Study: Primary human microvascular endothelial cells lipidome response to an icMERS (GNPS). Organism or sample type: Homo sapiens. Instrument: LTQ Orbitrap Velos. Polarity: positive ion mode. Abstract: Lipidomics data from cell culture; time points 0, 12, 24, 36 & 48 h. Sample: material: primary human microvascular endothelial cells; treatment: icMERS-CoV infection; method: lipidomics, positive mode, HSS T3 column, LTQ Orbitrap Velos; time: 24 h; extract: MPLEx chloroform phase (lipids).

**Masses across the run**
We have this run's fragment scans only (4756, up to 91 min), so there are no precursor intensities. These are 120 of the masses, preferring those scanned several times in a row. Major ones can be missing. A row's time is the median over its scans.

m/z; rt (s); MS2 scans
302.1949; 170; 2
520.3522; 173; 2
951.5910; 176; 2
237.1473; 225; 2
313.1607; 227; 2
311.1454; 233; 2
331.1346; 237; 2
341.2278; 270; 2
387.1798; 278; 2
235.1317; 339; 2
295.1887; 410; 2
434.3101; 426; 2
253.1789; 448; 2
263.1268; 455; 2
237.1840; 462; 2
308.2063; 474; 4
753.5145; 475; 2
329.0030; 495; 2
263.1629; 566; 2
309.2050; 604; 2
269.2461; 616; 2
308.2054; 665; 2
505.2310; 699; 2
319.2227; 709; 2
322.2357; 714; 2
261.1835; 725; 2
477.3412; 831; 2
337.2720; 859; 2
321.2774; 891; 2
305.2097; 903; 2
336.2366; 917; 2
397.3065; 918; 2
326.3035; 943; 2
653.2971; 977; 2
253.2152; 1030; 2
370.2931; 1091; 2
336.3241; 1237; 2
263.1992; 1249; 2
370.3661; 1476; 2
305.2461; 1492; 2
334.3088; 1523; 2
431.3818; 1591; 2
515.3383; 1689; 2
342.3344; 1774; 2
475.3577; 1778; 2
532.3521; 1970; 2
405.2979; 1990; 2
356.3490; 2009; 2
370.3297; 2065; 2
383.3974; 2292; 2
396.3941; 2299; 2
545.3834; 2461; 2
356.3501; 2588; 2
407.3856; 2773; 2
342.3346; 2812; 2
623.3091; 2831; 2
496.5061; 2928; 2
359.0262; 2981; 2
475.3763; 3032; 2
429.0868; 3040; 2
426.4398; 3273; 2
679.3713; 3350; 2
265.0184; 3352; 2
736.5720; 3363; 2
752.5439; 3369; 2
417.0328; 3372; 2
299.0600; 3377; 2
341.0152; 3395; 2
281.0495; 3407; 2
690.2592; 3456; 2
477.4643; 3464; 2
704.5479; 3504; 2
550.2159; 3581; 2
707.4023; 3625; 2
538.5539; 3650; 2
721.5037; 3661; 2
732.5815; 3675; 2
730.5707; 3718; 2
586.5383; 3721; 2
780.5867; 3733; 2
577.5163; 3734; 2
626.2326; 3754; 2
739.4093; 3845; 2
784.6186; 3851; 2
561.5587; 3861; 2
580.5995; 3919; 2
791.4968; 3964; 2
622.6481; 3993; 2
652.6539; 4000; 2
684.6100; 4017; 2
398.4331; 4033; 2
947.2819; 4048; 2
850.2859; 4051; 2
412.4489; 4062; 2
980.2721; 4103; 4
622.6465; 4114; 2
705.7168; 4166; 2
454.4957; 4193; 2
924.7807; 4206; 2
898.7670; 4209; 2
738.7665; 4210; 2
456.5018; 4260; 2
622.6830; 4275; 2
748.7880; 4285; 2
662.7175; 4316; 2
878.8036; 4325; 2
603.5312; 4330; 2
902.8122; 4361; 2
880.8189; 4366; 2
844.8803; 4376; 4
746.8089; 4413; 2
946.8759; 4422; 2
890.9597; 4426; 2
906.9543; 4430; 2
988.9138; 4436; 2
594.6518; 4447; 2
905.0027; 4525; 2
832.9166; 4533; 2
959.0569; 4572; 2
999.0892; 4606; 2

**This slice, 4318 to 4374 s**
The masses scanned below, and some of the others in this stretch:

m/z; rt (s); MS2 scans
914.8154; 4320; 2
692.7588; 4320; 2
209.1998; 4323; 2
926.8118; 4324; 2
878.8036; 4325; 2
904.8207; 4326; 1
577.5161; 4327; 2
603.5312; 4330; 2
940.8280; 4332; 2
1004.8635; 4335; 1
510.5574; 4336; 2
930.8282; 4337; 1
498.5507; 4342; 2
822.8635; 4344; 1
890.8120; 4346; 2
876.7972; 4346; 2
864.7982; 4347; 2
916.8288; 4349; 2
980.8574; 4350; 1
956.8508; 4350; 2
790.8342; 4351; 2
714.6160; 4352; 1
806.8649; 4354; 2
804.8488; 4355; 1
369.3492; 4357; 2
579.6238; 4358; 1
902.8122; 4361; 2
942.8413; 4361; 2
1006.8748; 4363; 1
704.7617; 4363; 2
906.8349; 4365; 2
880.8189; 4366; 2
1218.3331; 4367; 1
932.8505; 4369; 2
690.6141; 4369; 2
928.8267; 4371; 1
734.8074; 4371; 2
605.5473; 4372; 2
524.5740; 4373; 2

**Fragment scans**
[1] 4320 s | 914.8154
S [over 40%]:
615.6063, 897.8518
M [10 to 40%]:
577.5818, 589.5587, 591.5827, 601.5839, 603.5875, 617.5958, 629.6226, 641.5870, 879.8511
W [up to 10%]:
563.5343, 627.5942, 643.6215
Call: Tentative composition C58H108NO6+. This scan alone may not settle the call.

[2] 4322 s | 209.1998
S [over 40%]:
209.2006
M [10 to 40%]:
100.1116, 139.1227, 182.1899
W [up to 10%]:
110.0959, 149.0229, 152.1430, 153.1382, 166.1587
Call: Likely formula C13H24N2 ([M+H]+, ion C13H25N2+). Confidence 0.82.
Peak assignments: 100.1116 = C6H14N+ | 139.1227 = C8H15N2+ | 153.1382 = C9H17N2+ | 182.1899 = C12H24N+ | 209.2006 = C13H25N2+ (precursor)

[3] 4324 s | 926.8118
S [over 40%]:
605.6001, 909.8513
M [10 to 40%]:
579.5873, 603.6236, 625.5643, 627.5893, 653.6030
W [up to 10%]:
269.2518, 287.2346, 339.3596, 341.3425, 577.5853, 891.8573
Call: Likely formula C59H104O6 ([M+NH4]+, ion C59H108NO6+). Confidence 0.81. Likely class: Glycerolipids.
Peak assignments: 605.6001 = C44H77+ | 627.5893 = C39H79O5+ | 653.6030 = C41H81O5+

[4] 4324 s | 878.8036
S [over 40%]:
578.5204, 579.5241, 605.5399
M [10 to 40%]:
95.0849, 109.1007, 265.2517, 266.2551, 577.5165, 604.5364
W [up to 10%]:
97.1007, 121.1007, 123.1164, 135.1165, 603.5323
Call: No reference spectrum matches. Formula: undetermined. By mass alone: 135.1165 C10H15+, 123.1164 C9H15+, 121.1007 C9H13+, 109.1007 C8H13+, 97.1007 C7H13+, 95.0849 C7H11+.

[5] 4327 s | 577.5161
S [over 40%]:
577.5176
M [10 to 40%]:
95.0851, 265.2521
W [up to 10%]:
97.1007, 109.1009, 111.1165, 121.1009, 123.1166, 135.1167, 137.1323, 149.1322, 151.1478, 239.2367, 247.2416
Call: Composition C37H69O4+; not identified further. Confidence 1.00. Likely class: Glycerolipids.
Peak assignments: 95.0851 = C7H11+ | 97.1007 = C7H13+ | 109.1009 = C8H13+ | 111.1165 = C8H15+ | 121.1009 = C9H13+ | 123.1166 = C9H15+ | 135.1167 = C10H15+ | 137.1323 = C10H17+ | 149.1322 = C11H17+ | 151.1478 = C11H19+ | 239.2367 = C16H31O+ | 247.2416 = C18H31+ | 265.2521 = C18H33O+ | 577.5176 = C37H69O4+ (precursor)

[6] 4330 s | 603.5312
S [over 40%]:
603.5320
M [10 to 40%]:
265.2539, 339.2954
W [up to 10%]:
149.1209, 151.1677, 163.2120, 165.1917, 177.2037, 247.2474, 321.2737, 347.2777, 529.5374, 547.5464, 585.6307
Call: Composition C39H71O4+; not identified further. This scan alone may not settle the call.

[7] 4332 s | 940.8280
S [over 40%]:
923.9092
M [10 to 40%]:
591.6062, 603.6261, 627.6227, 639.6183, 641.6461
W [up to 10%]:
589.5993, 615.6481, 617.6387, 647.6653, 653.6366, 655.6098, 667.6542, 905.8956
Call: Tentative composition C60H110NO6+. Much of the strong signal is not assigned to this ion.

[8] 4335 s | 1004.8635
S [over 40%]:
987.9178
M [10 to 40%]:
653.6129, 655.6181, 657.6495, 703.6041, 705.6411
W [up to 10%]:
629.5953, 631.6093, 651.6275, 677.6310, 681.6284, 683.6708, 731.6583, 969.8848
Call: Tentative composition C65H114NO6+. This scan alone may not settle the call. Much of the strong signal is not assigned to this ion.

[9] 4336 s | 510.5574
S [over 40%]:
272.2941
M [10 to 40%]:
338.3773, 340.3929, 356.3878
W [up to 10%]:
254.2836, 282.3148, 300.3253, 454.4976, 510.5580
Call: Likely formula C34H72NO ([M]+, ion C34H72NO+). Confidence 0.77.
Peak assignments: 272.2941 = C17H38NO+ | 282.3148 = C19H40N+ | 300.3253 = C19H42NO+ | 338.3773 = C23H48N+ | 340.3929 = C23H50N+ | 356.3878 = C23H50NO+ | 510.5580 = C34H72NO+ (precursor)
Possible structures for C34H72NO [M]+ (probability): 0.14 CCCCCCCCCCCCCCCCC[N+](CCO)(CCCC)CCCCCCCCCCC (in silico) | 0.86 none of these

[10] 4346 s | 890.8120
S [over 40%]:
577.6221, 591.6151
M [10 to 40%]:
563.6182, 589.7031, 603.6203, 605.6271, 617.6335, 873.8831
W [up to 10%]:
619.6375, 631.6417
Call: Tentative composition C56H108NO6+. This scan alone may not settle the call.

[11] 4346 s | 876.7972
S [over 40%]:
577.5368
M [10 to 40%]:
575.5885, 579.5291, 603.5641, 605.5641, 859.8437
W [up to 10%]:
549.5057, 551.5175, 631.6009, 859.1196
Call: Composition C55H106NO6+; not identified further. This scan alone may not settle the call.

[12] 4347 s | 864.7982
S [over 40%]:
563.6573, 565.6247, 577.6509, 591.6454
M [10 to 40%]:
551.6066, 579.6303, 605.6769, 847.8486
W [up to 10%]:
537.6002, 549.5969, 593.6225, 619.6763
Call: Composition C54H106NO6+; not identified further. This scan alone may not settle the call.

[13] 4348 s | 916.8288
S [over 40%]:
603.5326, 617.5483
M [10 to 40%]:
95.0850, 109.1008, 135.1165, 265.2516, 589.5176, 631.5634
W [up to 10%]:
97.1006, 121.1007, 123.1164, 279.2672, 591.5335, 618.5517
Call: Lipid: TG 55:3 (C58H106O6, [M+NH4]+).
Peak assignments: 95.0850 = C7H11+ | 97.1006 = C7H13+ | 109.1008 = C8H13+ | 121.1007 = C9H13+ | 123.1164 = C9H15+ | 135.1165 = C10H15+ | 265.2516 = C18H33O+ | 279.2672 = C19H35O+ | 589.5176 = C38H69O4+ | 591.5335 = C38H71O4+ | 603.5326 = C39H71O4+ | 617.5483 = C40H73O4+ | 631.5634 = C41H75O4+

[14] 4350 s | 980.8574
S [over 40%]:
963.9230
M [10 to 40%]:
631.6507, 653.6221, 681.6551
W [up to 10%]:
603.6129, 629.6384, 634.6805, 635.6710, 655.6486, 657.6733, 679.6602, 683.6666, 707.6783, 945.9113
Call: Tentative composition C63H114NO6+. This scan alone may not settle the call. Much of the strong signal is not assigned to this ion.

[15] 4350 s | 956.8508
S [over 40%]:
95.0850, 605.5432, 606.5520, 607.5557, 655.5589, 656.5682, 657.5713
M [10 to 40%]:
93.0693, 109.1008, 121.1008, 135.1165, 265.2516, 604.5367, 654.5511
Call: Composition C61H112NO6+; not identified further. The selected precursor is its M+2 isotope peak.

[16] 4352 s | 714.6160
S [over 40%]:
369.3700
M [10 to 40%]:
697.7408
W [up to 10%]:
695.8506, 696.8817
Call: Tentative composition C49H80NO2+. This scan alone may not settle the call.

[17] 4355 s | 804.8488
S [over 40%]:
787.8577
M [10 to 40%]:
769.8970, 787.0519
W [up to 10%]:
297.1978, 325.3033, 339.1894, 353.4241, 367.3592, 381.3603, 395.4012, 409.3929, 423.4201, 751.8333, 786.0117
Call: Tentative composition C54H110NO2+. This scan alone may not settle the call.

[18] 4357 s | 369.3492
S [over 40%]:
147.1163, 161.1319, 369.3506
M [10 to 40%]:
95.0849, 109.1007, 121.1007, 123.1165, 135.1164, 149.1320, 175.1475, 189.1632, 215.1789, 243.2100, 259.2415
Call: Composition C27H45+; not identified further. Confidence 1.00. Likely class: Steroids and steroid derivatives.
Peak assignments: 95.0849 = C7H11+ | 109.1007 = C8H13+ | 121.1007 = C9H13+ | 123.1165 = C9H15+ | 135.1164 = C10H15+ | 147.1163 = C11H15+ | 149.1320 = C11H17+ | 161.1319 = C12H17+ | 175.1475 = C13H19+ | 189.1632 = C14H21+ | 215.1789 = C16H23+ | 243.2100 = C18H27+ | 259.2415 = C19H31+ | 369.3506 = C27H45+ (precursor)

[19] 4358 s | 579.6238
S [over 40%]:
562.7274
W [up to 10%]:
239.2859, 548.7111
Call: Tentative composition C39H80NO+. The selected precursor is its M+1 isotope peak.

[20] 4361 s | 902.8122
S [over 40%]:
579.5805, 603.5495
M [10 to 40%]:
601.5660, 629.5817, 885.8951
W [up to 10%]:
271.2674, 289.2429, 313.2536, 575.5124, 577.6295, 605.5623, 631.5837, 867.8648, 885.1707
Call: Tentative composition C57H108NO6+.

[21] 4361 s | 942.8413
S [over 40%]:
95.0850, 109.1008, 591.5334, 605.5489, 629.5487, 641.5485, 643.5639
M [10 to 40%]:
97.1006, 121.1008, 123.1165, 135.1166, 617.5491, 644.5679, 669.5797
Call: [M+NH4]+ of TG 57:4, C60H108O6 (rule-based lipid annotation).
Peak assignments: 95.0850 = C7H11+ | 97.1006 = C7H13+ | 109.1008 = C8H13+ | 121.1008 = C9H13+ | 123.1165 = C9H15+ | 135.1166 = C10H15+ | 591.5334 = C38H71O4+ | 605.5489 = C39H73O4+ | 617.5491 = C40H73O4+ | 629.5487 = C41H73O4+ | 641.5485 = C42H73O4+ | 643.5639 = C42H75O4+ | 669.5797 = C44H77O4+

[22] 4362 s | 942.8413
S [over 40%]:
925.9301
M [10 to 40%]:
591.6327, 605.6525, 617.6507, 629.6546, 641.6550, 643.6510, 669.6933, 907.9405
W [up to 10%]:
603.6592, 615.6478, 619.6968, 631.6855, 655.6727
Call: Tentative composition C60H112NO6+.

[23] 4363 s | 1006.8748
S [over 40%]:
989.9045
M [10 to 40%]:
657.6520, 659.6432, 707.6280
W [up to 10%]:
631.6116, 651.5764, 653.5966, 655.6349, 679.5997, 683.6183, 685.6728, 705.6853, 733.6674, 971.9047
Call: Tentative composition C65H116NO6+. Much of the strong signal is not assigned to this ion.

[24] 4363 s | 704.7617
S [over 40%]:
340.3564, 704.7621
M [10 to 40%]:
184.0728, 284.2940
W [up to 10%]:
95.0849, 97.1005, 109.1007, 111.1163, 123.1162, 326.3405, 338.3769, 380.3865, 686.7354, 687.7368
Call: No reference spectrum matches. Formula: undetermined. Mass differences fit NH3 to 687.7368. By mass alone: 123.1162 C9H15+, 111.1163 C8H15+, 109.1007 C8H13+, 97.1005 C7H13+, 95.0849 C7H11+.

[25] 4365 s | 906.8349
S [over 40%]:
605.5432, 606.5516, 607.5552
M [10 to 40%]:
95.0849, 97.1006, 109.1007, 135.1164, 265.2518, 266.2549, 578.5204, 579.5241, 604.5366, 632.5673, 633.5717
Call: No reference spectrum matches. Formula: undetermined. By mass alone: 135.1164 C10H15+, 109.1007 C8H13+, 97.1006 C7H13+, 95.0849 C7H11+.

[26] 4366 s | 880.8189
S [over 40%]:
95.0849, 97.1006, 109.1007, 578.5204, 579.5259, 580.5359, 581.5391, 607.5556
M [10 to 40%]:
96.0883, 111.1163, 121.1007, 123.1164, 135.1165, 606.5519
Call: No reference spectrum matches. Formula: undetermined. By mass alone: 135.1165 C10H15+, 123.1164 C9H15+, 121.1007 C9H13+, 111.1163 C8H15+, 109.1007 C8H13+, 97.1006 C7H13+, 95.0849 C7H11+.

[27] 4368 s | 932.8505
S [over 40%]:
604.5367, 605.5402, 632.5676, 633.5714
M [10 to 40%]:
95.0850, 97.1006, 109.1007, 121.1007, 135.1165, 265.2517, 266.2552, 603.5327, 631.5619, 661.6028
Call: Tentative composition C59H112NO6+. The selected precursor is its M+2 isotope peak.

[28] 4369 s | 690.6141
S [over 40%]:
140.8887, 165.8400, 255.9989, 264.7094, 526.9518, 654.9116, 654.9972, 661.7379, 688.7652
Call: Tentative composition C47H80NO2+. This scan alone may not settle the call.

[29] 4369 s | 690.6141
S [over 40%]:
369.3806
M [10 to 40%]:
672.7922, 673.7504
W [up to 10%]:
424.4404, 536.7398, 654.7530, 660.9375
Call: Tentative composition C47H80NO2+. This scan alone may not settle the call.

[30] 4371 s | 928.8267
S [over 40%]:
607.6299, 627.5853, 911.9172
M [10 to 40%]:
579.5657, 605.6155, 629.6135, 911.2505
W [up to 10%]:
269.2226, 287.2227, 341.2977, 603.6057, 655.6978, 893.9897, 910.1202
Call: Tentative composition C59H110NO6+.

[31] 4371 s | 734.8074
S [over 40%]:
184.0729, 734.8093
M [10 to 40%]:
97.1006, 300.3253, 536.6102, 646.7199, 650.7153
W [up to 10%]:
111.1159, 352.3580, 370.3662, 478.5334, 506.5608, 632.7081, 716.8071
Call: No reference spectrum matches. Formula: undetermined. By mass alone: 111.1159 C8H15+, 97.1006 C7H13+.

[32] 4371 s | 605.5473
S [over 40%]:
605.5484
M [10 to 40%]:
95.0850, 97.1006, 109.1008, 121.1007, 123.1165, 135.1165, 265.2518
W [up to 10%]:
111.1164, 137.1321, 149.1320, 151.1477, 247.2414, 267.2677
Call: Composition C39H73O4+; not identified further. Confidence 1.00. Likely class: Glycerolipids.
Peak assignments: 95.0850 = C7H11+ | 97.1006 = C7H13+ | 109.1008 = C8H13+ | 111.1164 = C8H15+ | 121.1007 = C9H13+ | 123.1165 = C9H15+ | 135.1165 = C10H15+ | 137.1321 = C10H17+ | 149.1320 = C11H17+ | 151.1477 = C11H19+ | 247.2414 = C18H31+ | 265.2518 = C18H33O+ | 267.2677 = C18H35O+ | 605.5484 = C39H73O4+ (precursor)

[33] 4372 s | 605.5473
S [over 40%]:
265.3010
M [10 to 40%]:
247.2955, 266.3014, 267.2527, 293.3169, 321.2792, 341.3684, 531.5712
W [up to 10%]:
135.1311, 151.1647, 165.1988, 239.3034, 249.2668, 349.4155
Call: Composition C39H73O4+; not identified further. This scan alone may not settle the call.

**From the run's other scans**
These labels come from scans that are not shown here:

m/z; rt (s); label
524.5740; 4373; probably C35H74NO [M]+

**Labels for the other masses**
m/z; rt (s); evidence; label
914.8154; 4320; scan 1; tentatively C58H108NO6+
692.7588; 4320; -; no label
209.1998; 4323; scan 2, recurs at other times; probably C13H24N2 [M+H]+ (perhaps background, or a peak's tail)
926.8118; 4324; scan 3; probably C59H104O6 [M+NH4]+
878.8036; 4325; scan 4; no label
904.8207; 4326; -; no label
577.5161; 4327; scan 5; C37H69O4+
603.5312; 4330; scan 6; probably C39H71O4+
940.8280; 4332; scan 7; tentatively C60H110NO6+ (the spectrum may be mixed)
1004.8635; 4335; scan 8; tentatively C65H114NO6+ (the spectrum may be mixed)
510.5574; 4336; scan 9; probably C34H72NO [M]+
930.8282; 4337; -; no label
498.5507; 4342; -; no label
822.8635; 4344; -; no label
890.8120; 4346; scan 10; tentatively C56H108NO6+
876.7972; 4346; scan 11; probably C55H106NO6+
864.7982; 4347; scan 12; probably C54H106NO6+
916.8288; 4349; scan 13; TG 55:3, C58H106O6 [M+NH4]+
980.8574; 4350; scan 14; tentatively C63H114NO6+ (the spectrum may be mixed)
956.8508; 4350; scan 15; perhaps an isotope peak of C61H112NO6+
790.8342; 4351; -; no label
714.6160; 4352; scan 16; tentatively C49H80NO2+
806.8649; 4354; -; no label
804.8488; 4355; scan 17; tentatively C54H110NO2+
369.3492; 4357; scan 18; C27H45+
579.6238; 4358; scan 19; perhaps an isotope peak of C39H80NO+
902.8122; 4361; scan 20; tentatively C57H108NO6+
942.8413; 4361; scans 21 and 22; TG 57:4, C60H108O6 [M+NH4]+
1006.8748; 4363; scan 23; tentatively C65H116NO6+ (the spectrum may be mixed)
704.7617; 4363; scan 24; no label
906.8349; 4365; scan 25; no label
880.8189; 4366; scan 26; no label
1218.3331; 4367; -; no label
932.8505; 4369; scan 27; perhaps an isotope peak of C59H112NO6+
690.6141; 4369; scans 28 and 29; tentatively C47H80NO2+
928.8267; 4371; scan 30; tentatively C59H110NO6+
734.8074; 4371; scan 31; no label
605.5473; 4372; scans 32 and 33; C39H73O4+